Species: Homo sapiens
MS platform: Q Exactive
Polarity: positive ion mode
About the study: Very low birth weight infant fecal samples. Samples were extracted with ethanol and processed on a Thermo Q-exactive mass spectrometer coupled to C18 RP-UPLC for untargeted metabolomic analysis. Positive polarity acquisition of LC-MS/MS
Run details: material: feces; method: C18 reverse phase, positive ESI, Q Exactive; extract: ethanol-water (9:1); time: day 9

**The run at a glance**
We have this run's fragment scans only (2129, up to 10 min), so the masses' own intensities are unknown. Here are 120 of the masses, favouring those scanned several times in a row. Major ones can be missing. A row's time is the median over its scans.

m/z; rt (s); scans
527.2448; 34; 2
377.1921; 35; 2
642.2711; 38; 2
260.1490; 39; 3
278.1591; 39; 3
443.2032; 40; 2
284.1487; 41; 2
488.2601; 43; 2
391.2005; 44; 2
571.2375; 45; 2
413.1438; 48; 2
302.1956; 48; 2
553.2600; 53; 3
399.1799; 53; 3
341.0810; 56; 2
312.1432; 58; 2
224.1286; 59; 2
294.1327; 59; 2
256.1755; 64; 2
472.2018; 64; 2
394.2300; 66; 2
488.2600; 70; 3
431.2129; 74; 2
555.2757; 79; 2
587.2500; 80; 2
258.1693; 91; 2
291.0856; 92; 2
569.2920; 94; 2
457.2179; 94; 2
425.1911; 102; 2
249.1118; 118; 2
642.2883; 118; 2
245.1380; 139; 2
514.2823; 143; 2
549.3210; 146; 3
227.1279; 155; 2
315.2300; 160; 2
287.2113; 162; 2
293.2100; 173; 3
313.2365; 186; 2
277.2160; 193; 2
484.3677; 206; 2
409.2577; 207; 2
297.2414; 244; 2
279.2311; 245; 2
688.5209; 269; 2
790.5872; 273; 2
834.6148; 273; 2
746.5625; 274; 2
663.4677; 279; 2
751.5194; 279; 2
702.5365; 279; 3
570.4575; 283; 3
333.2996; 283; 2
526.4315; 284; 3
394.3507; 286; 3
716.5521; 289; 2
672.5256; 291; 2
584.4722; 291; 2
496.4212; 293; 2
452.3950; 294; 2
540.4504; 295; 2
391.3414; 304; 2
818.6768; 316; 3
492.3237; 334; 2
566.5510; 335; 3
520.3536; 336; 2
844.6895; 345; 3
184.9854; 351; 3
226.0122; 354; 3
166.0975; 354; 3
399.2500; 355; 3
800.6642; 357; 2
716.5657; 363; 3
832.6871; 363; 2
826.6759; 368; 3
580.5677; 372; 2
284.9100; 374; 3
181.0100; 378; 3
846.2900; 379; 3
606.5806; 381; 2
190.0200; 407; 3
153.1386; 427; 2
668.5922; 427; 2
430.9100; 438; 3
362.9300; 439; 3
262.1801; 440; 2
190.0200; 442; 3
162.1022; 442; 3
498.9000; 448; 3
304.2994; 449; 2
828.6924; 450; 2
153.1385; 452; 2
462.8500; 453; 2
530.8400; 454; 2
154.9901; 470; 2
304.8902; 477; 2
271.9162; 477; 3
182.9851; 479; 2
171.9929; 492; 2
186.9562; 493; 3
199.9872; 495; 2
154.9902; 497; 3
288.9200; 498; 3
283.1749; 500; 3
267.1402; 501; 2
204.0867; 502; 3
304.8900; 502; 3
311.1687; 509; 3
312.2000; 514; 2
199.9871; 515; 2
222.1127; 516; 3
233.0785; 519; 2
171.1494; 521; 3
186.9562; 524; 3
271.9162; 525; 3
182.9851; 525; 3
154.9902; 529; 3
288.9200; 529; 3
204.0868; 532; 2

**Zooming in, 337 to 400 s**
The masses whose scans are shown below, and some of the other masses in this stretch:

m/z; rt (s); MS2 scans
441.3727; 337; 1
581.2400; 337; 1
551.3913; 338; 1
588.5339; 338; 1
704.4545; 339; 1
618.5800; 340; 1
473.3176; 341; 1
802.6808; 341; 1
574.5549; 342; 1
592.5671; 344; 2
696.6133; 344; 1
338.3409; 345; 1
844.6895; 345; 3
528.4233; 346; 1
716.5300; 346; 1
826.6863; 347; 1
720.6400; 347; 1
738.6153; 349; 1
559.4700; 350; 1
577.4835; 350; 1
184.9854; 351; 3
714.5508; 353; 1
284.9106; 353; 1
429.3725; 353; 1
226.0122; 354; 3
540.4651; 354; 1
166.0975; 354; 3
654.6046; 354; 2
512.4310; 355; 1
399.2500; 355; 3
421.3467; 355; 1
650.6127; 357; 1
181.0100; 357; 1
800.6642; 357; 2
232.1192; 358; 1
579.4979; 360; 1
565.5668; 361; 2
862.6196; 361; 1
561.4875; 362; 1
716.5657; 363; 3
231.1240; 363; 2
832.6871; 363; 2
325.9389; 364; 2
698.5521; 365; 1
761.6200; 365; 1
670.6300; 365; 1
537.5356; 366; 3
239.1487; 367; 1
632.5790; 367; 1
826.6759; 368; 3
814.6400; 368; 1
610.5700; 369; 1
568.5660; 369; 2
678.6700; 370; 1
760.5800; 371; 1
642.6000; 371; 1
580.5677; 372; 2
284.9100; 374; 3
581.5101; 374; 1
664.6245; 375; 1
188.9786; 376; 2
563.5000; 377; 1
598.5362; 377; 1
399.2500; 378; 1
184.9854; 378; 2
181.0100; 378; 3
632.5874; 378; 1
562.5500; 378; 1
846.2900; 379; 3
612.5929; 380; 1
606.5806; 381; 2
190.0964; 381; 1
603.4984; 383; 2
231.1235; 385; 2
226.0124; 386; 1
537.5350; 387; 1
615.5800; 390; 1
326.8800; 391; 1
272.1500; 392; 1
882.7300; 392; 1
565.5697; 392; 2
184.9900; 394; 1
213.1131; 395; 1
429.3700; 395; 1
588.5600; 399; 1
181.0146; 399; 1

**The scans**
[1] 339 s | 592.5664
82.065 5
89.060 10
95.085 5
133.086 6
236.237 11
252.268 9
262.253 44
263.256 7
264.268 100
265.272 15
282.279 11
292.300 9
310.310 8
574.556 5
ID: Lipid: Cer 38:2;O2 (C38H73NO3, [M+H]+). Sum composition; the individual chains are not resolved.
Peak formulas, by exact mass:
82.065 C5H8N+
95.085 C7H11+
236.237 C16H30N+
252.268 C17H34N+
262.253 C18H32N+
264.268 C18H34N+
282.279 C18H36NO+
292.300 C20H38N+
310.310 C20H40NO+
574.556 C38H72NO2+ loss of H2O

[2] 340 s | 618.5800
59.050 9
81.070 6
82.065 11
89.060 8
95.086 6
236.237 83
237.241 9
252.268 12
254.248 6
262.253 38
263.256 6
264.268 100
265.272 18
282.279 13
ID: Cer 40:3;O2, C40H75NO3, [M+H]+; ceramide by its class-specific fragments.
Peak formulas, by exact mass:
59.050 C3H7O+
81.070 C6H9+
82.065 C5H8N+
95.086 C7H11+
236.237 C16H30N+
252.268 C17H34N+
254.248 C16H32NO+
262.253 C18H32N+
264.268 C18H34N+
282.279 C18H36NO+

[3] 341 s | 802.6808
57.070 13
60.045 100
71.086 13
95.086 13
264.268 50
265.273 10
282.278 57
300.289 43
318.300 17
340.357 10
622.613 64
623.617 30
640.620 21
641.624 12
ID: Likely formula C46H91NO9 ([M+H]+, ion C46H92NO9+). Likely class: Fatty Acyls.
Peak formulas, by exact mass:
57.070 C4H9+
60.045 C2H6NO+
71.086 C5H11+
95.086 C7H11+
264.268 C18H34N+
282.278 C18H36NO+
300.289 C18H38NO2+
318.300 C18H40NO3+
340.357 C22H46NO+
622.613 C40H80NO3+
640.620 C40H82NO4+
641.624 C44H81O2+

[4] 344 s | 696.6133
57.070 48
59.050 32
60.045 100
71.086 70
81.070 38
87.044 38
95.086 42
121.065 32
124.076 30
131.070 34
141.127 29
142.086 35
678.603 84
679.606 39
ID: Best ion formula, uncertain: C42H82NO6+.
Peak formulas, by exact mass:
57.070 C4H9+
59.050 C3H7O+
60.045 C2H6NO+
71.086 C5H11+
81.070 C6H9+
87.044 C4H7O2+
95.086 C7H11+
121.065 C8H9O+
124.076 C7H10NO+
131.070 C6H11O3+
141.127 C9H17O+
142.086 C7H12NO2+
678.603 C42H80NO5+ loss of H2O

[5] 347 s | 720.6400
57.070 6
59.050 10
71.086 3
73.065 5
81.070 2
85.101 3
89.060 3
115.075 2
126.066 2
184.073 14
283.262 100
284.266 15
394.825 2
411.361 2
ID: [M+NH4]+ of C41H82O8; a weak lead is CCCCCCCCCCCCCCCC(=O)OCCOCCOCCOCCOCCOCCOCCCCCCCCCCCCC or something close to it.
Peak formulas, by exact mass:
57.070 C4H9+
59.050 C3H7O+
73.065 C4H9O+
283.262 C18H35O2+

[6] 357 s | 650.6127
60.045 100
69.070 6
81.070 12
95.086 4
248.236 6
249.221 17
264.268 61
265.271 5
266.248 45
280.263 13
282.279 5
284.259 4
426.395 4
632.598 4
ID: By mass alone: 81.070 C6H9+, 69.070 C5H9+, 60.045 C2H6NO+.

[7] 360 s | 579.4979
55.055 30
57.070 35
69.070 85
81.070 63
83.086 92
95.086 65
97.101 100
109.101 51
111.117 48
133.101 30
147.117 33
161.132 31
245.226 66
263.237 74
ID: Best ion formula, uncertain: C36H67O5+. Another ion of the same compound would help confirm this.
Peak formulas, by exact mass:
55.055 C4H7+
57.070 C4H9+
69.070 C5H9+
81.070 C6H9+
83.086 C6H11+
95.086 C7H11+
97.101 C7H13+
109.101 C8H13+
111.117 C8H15+
133.101 C10H13+
147.117 C11H15+
161.132 C12H17+
245.226 C18H29+
263.237 C18H31O+

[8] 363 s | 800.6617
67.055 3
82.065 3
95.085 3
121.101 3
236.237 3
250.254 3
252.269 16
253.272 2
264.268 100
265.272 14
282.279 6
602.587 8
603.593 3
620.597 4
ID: Lipid HexCer 40:1;O3 (C46H89NO9, [M+H]+); chains and positions are not fixed.
Peak formulas, by exact mass:
252.269 C17H34N+
264.268 C18H34N+
282.279 C18H36NO+
602.587 C40H76NO2+
620.597 C40H78NO3+

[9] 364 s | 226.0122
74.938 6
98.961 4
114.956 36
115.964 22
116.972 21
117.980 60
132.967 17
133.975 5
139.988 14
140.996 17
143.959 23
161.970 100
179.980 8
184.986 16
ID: Likely inorganic or metal-containing ion.

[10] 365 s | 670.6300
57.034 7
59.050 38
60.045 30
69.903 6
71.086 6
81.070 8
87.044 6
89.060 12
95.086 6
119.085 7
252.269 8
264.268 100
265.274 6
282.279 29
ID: By mass alone: 119.085 C9H11+, 95.086 C7H11+, 89.060 C4H9O2+, 87.044 C4H7O2+, 81.070 C6H9+, 71.086 C5H11+, 60.045 C2H6NO+, 59.050 C3H7O+, 57.034 C3H5O+. Formula candidates: C41H84NO5+, score 0.43.

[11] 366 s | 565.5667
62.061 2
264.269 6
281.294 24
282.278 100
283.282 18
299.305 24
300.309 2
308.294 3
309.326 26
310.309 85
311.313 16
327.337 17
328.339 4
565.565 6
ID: Likely N-[2-(hexadecanoylamino)ethyl]octadecanamide, CCCCCCCCCCCCCCCCCC(=O)NCCNC(=O)CCCCCCCCCCCCCCC or a close isomer (C36H72N2O2, [M+H]+). Likely class: Fatty Acyls.
Peak formulas, by exact mass:
264.269 C18H34N+
281.294 C18H37N2+
282.278 C18H36NO+
299.305 C18H39N2O+
309.326 C20H41N2+
310.309 C20H40NO+
327.337 C20H43N2O+
565.565 C36H73N2O2+ (precursor)

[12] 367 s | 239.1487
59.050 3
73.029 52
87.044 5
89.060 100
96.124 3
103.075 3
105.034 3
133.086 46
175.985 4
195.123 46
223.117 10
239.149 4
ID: Likely pentaethylene glycol, OCCOCCOCCOCCOCCO (C10H22O6, [M+H]+). Likely class: Organooxygen compounds.
Structure candidates for C10H22O6 [M+H]+, most likely first:
pentaethylene glycol, OCCOCCOCCOCCOCCO: 88%
none of these: 12%
Peak formulas, by exact mass:
73.029 C3H5O2+
87.044 C4H7O2+
89.060 C4H9O2+
133.086 C6H13O3+
195.123 C8H19O5+ loss of C2H4O
223.117 C9H19O6+ loss of CH4
239.149 C10H23O6+ (precursor)

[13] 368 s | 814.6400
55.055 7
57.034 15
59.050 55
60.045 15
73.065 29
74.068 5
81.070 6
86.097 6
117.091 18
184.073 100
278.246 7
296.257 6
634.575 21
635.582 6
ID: Neutral losses: C6H12O6 to 634.575. By mass alone: 86.097 C5H12N+, 81.070 C6H9+, 73.065 C4H9O+, 60.045 C2H6NO+, 59.050 C3H7O+, 57.034 C3H5O+, 55.055 C4H7+.

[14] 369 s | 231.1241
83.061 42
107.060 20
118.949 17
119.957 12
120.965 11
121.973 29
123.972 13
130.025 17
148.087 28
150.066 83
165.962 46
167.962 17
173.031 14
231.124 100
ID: Composition C12H15N4O+; not identified further. This scan alone may not settle the call.

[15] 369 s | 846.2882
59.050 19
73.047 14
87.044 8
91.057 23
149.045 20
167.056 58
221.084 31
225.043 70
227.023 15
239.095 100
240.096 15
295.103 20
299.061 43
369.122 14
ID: Likely siloxane background ion.

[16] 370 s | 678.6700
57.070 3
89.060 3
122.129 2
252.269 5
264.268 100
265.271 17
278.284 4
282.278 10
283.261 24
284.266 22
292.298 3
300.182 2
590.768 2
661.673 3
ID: Likely formula C44H87NO3 ([M+H]+, ion C44H88NO3+). Likely class: Sphingolipids.
Peak formulas, by exact mass:
252.269 C17H34N+
264.268 C18H34N+
282.278 C18H36NO+

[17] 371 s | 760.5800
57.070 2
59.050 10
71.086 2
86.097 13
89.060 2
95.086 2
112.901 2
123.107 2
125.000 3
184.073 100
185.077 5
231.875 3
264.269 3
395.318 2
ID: Composition C42H83NO8P+; not identified further. Likely class: Glycerophospholipids.
Peak formulas, by exact mass:
59.050 C3H7O+
86.097 C5H12N+
184.073 C5H15NO4P+

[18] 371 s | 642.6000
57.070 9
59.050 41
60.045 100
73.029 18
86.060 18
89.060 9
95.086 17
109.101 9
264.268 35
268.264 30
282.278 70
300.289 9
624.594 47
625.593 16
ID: Lipid Cer 39:0;O4 (C39H79NO5, [M+H]+); chains and positions are not fixed.
Peak formulas, by exact mass:
57.070 C4H9+
59.050 C3H7O+
60.045 C2H6NO+
73.029 C3H5O2+
86.060 C4H8NO+
95.086 C7H11+
109.101 C8H13+
264.268 C18H34N+
268.264 C17H34NO+
282.278 C18H36NO+
300.289 C18H38NO2+
624.594 C39H78NO4+ loss of H2O

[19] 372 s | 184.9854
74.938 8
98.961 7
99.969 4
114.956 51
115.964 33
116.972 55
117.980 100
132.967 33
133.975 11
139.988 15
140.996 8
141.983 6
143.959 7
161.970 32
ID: Likely inorganic or metal-containing ion.

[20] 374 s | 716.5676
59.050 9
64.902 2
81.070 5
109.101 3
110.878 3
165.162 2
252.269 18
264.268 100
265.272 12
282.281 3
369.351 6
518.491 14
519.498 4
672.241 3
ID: Likely the lipid HexCer 34:1;O3 (C40H77NO9, [M+H]+).
Peak formulas, by exact mass:
59.050 C3H7O+
81.070 C6H9+
252.269 C17H34N+
264.268 C18H34N+
369.351 C27H45+
518.491 C34H64NO2+

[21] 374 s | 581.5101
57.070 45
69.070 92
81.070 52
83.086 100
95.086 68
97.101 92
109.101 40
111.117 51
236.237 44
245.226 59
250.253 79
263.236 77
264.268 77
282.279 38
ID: Best ion formula, uncertain: C36H69O5+.
Structure candidates for C36H68O5 [M+H]+, most likely first:
12-(12-hydroxyoctadecanoyloxy)octadec-9-enoic acid, CCCCCCC(O)CCCCCCCCCCC(=O)OC(CC=CCCCCCCCC(=O)O)CCCCCC: 16%
[(Z,12R)-12-hydroxyoctadec-9-enoyl] 12-hydroxyoctadecanoate, CCCCCCC(O)CC=CCCCCCCCC(=O)OC(=O)CCCCCCCCCCC(O)CCCCCC: 7%
none of these: 77%
Peak formulas, by exact mass:
57.070 C4H9+
69.070 C5H9+
81.070 C6H9+
83.086 C6H11+
95.086 C7H11+
97.101 C7H13+
109.101 C8H13+
111.117 C8H15+
245.226 C18H29+
263.236 C18H31O+

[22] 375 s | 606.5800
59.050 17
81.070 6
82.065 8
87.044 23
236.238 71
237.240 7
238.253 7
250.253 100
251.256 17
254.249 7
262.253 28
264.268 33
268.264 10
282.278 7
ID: Lipid: Cer 39:2;O2 (C39H75NO3, [M+H]+).
Peak formulas, by exact mass:
59.050 C3H7O+
81.070 C6H9+
82.065 C5H8N+
87.044 C4H7O2+
236.238 C16H30N+
238.253 C16H32N+
250.253 C17H32N+
254.249 C16H32NO+
262.253 C18H32N+
264.268 C18H34N+
268.264 C17H34NO+
282.278 C18H36NO+

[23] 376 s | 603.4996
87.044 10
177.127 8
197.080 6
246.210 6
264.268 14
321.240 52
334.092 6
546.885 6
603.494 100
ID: Best ion formula, uncertain: C36H68NaO5+. This scan alone may not settle the call.
Structure candidates for C36H68O5 [M+Na]+, most likely first:
12-[(Z,12R)-12-hydroxyoctadec-9-enoyl]oxyoctadecanoic acid, CCCCCCC(O)CC=CCCCCCCCC(=O)OC(CCCCCC)CCCCCCCCCCC(=O)O: 14%
[(Z,12R)-12-hydroxyoctadec-9-enoyl] 12-hydroxyoctadecanoate, CCCCCCC(O)CC=CCCCCCCCC(=O)OC(=O)CCCCCCCCCCC(O)CCCCCC: 4%
none of these: 82%
Peak formulas, by exact mass:
87.044 C4H7O2+
177.127 C12H17O+
197.080 C8H14NaO4+
321.240 C18H34NaO3+
603.494 C36H68NaO5+ (precursor)

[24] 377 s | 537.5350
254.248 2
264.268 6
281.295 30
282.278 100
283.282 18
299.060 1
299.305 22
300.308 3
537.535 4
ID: [M+H]+ of C34H68N2O2; a weak lead is N-[2-(hexadecanoylamino)ethyl]hexadecanamide, CCCCCCCCCCCCCCCC(=O)NCCNC(=O)CCCCCCCCCCCCCCC or something close to it. Likely class: Fatty Acyls.
Peak formulas, by exact mass:
264.268 C18H34N+
281.295 C18H37N2+
282.278 C18H36NO+
299.305 C18H39N2O+
537.535 C34H69N2O2+ (precursor)

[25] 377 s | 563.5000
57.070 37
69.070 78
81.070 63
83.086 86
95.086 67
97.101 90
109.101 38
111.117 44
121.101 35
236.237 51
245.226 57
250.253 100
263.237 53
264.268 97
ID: By mass alone: 121.101 C9H13+, 111.117 C8H15+, 109.101 C8H13+, 97.101 C7H13+, 95.086 C7H11+, 83.086 C6H11+, 81.070 C6H9+, 69.070 C5H9+, 57.070 C4H9+. Formula candidates: C31H67N2O6+, score 0.09.

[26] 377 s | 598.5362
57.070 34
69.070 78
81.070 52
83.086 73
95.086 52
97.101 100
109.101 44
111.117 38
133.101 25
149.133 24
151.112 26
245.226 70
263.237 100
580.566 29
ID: Likely formula C36H68O5 ([M+NH4]+, ion C36H72NO5+). Likely class: Fatty Acyls.
Peak formulas, by exact mass:
57.070 C4H9+
69.070 C5H9+
81.070 C6H9+
83.086 C6H11+
95.086 C7H11+
97.101 C7H13+
109.101 C8H13+
111.117 C8H15+
133.101 C10H13+
149.133 C11H17+
151.112 C10H15O+
245.226 C18H29+
263.237 C18H31O+

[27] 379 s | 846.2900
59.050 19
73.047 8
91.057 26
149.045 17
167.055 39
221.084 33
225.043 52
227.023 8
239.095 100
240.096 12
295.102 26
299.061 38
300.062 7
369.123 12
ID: Likely siloxane background ion.

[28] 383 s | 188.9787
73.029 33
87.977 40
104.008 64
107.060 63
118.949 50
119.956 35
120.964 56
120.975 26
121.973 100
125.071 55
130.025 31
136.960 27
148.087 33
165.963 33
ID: Likely inorganic or metal-containing ion. This scan alone may not settle the call.

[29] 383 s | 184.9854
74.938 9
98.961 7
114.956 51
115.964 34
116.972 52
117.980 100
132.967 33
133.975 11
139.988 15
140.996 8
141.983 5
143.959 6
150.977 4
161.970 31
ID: Likely inorganic or metal-containing ion.

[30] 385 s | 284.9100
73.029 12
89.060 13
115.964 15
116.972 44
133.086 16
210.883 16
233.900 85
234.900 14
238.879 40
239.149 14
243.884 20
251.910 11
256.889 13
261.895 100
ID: Likely inorganic or metal-containing ion.

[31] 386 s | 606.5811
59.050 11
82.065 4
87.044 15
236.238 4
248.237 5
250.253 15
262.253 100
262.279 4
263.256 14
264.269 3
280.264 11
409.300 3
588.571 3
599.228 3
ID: A weak lead: Cer 39:2;O2, C39H75NO3, [M+H]+.
Peak formulas, by exact mass:
59.050 C3H7O+
87.044 C4H7O2+
248.237 C17H30N+
250.253 C17H32N+
262.253 C18H32N+
280.264 C18H34NO+

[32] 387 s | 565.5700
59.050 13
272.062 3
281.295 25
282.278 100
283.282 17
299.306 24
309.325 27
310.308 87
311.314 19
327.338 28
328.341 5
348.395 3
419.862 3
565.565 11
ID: Likely N-[2-(hexadecanoylamino)ethyl]octadecanamide, CCCCCCCCCCCCCCCCCC(=O)NCCNC(=O)CCCCCCCCCCCCCCC or a close isomer (C36H72N2O2, [M+H]+). Likely class: Fatty Acyls.
Peak formulas, by exact mass:
59.050 C3H7O+
281.295 C18H37N2+
282.278 C18H36NO+
299.306 C18H39N2O+
309.325 C20H41N2+
327.338 C20H43N2O+
565.565 C36H73N2O2+ (precursor)

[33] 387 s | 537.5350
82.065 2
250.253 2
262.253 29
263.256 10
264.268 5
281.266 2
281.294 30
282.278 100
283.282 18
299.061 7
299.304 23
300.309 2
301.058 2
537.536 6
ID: Likely formula C34H68N2O2 ([M+H]+, ion C34H69N2O2+).
Structure candidates for C34H68N2O2 [M+H]+, most likely first:
N-[2-(hexadecanoylamino)ethyl]hexadecanamide, CCCCCCCCCCCCCCCC(=O)NCCNC(=O)CCCCCCCCCCCCCCC: 45%
2-hexyl-N-[2-(2-hexyldecanoylamino)ethyl]decanamide, CCCCCCCCC(CCCCCC)C(=O)NCCNC(=O)C(CCCCCC)CCCCCCCC: 4%
none of these: 51%
Peak formulas, by exact mass:
262.253 C18H32N+
264.268 C18H34N+
281.294 C18H37N2+
282.278 C18H36NO+
299.304 C18H39N2O+
537.536 C34H69N2O2+ (precursor)

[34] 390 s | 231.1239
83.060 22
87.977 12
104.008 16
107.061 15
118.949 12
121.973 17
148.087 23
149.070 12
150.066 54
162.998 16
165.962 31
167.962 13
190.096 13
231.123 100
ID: Composition C12H15N4O+; not identified further. This scan alone may not settle the call.

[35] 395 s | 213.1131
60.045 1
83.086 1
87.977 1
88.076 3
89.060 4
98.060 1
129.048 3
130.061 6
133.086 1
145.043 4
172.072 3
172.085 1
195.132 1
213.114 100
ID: By mass alone: 89.060 C4H9O2+, 88.076 C4H10NO+, 83.086 C6H11+, 60.045 C2H6NO+. Often a marker: 89.060 (polyethylene glycol unit); isomers are possible.

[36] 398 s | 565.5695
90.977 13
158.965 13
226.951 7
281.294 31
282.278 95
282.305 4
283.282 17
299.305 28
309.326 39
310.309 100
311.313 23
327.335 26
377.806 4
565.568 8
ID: Likely N-[2-(hexadecanoylamino)ethyl]octadecanamide, CCCCCCCCCCCCCCCCCC(=O)NCCNC(=O)CCCCCCCCCCCCCCC or a close isomer (C36H72N2O2, [M+H]+). Likely class: Fatty Acyls.
Peak formulas, by exact mass:
281.294 C18H37N2+
282.278 C18H36NO+
299.305 C18H39N2O+
309.326 C20H41N2+
310.309 C20H40NO+
327.335 C20H43N2O+
565.568 C36H73N2O2+ (precursor)

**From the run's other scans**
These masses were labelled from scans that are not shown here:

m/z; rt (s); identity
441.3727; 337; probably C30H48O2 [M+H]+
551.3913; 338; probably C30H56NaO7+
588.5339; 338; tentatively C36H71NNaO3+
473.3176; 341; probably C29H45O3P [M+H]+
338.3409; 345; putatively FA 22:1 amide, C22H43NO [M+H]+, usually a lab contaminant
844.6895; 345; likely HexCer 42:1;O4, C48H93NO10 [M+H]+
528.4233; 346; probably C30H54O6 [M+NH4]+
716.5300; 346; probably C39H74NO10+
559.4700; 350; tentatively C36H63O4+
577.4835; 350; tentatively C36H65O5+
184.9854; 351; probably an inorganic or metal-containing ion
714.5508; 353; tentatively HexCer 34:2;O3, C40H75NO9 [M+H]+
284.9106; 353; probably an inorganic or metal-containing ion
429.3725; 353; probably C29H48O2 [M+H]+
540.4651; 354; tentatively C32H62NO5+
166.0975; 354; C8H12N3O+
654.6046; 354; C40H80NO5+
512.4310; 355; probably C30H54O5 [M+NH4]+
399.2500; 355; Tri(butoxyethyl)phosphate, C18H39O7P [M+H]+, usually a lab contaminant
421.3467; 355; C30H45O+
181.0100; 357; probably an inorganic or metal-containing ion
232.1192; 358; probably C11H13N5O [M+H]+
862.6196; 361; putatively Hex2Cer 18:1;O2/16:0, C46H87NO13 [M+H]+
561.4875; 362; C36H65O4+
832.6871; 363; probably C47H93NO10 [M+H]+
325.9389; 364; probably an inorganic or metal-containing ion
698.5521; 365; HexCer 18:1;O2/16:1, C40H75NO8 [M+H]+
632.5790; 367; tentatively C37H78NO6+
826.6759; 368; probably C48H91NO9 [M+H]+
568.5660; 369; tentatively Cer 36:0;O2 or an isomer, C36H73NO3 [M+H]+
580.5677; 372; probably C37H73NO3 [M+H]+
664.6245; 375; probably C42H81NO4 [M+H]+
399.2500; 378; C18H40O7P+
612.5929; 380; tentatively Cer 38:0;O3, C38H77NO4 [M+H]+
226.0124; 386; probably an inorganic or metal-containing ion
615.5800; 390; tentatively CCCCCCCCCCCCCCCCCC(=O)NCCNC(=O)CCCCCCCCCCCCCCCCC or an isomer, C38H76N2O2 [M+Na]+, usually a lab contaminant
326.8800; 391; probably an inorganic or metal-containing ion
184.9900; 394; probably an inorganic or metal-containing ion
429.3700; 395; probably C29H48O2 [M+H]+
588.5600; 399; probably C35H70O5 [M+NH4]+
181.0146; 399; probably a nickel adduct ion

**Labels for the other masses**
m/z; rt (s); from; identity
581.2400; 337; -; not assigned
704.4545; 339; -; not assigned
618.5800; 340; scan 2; Cer 40:3;O2, C40H75NO3 [M+H]+
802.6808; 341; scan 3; probably C46H91NO9 [M+H]+
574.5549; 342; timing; probably [M+H-H2O]+ of the molecule that gives 592.5671 (Cer 38:2;O2)
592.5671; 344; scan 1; Cer 38:2;O2, C38H73NO3 [M+H]+
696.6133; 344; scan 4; tentatively C42H82NO6+
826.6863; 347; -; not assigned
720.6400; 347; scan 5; tentatively CCCCCCCCCCCCCCCC(=O)OCCOCCOCCOCCOCCOCCOCCCCCCCCCCCCC or an isomer, C41H82O8 [M+NH4]+, usually a lab contaminant
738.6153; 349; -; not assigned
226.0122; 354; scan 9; probably an inorganic or metal-containing ion
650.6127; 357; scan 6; not assigned
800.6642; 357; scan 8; HexCer 40:1;O3, C46H89NO9 [M+H]+
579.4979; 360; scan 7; tentatively C36H67O5+
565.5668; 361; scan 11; likely N-[2-(hexadecanoylamino)ethyl]octadecanamide or an isomer, C36H72N2O2 [M+H]+, usually a lab contaminant
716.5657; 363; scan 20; likely HexCer 34:1;O3, C40H77NO9 [M+H]+
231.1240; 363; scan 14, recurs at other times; probably C12H15N4O+ (perhaps background, or a peak's tail)
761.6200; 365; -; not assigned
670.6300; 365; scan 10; not assigned
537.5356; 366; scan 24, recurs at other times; tentatively N-[2-(hexadecanoylamino)ethyl]hexadecanamide or an isomer, C34H68N2O2 [M+H]+, usually a lab contaminant (perhaps background, or a peak's tail)
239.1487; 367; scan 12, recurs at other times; likely pentaethylene glycol, C10H22O6 [M+H]+, usually a lab contaminant (perhaps background, or a peak's tail)
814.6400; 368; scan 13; not assigned
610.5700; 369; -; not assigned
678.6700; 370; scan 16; probably C44H87NO3 [M+H]+
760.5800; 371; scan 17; C42H83NO8P+
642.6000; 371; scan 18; Cer 39:0;O4, C39H79NO5 [M+H]+
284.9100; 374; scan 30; probably an inorganic or metal-containing ion
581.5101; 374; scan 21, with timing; probably [M+H]+ of the molecule that gives 598.5362 (C36H68O5)
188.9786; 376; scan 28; probably an inorganic or metal-containing ion
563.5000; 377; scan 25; not assigned
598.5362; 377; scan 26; probably C36H68O5 [M+NH4]+
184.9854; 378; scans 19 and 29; probably an inorganic or metal-containing ion
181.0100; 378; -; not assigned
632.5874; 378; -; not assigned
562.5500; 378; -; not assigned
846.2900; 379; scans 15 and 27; probably a siloxane background ion
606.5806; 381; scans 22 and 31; Cer 39:2;O2, C39H75NO3 [M+H]+
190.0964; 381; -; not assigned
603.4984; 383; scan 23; tentatively C36H68NaO5+
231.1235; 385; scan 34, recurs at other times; probably C12H15N4O+ (perhaps background, or a peak's tail)
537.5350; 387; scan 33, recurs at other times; probably C34H68N2O2 [M+H]+ (perhaps background, or a peak's tail)
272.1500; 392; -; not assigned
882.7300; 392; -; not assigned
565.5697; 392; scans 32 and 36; likely N-[2-(hexadecanoylamino)ethyl]octadecanamide or an isomer, C36H72N2O2 [M+H]+, usually a lab contaminant
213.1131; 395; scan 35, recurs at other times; not assigned (perhaps background, or a peak's tail)

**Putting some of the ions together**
- At 344 s, 2 masses probably come from one molecule, Cer 38:2;O2 (C38H73NO3): 592.5671 [M+H]+ and 574.5549 [M+H-H2O]+.
- At 377 s, 2 masses probably come from one molecule, C36H68O5: 598.5362 [M+NH4]+ and 581.5101 [M+H]+.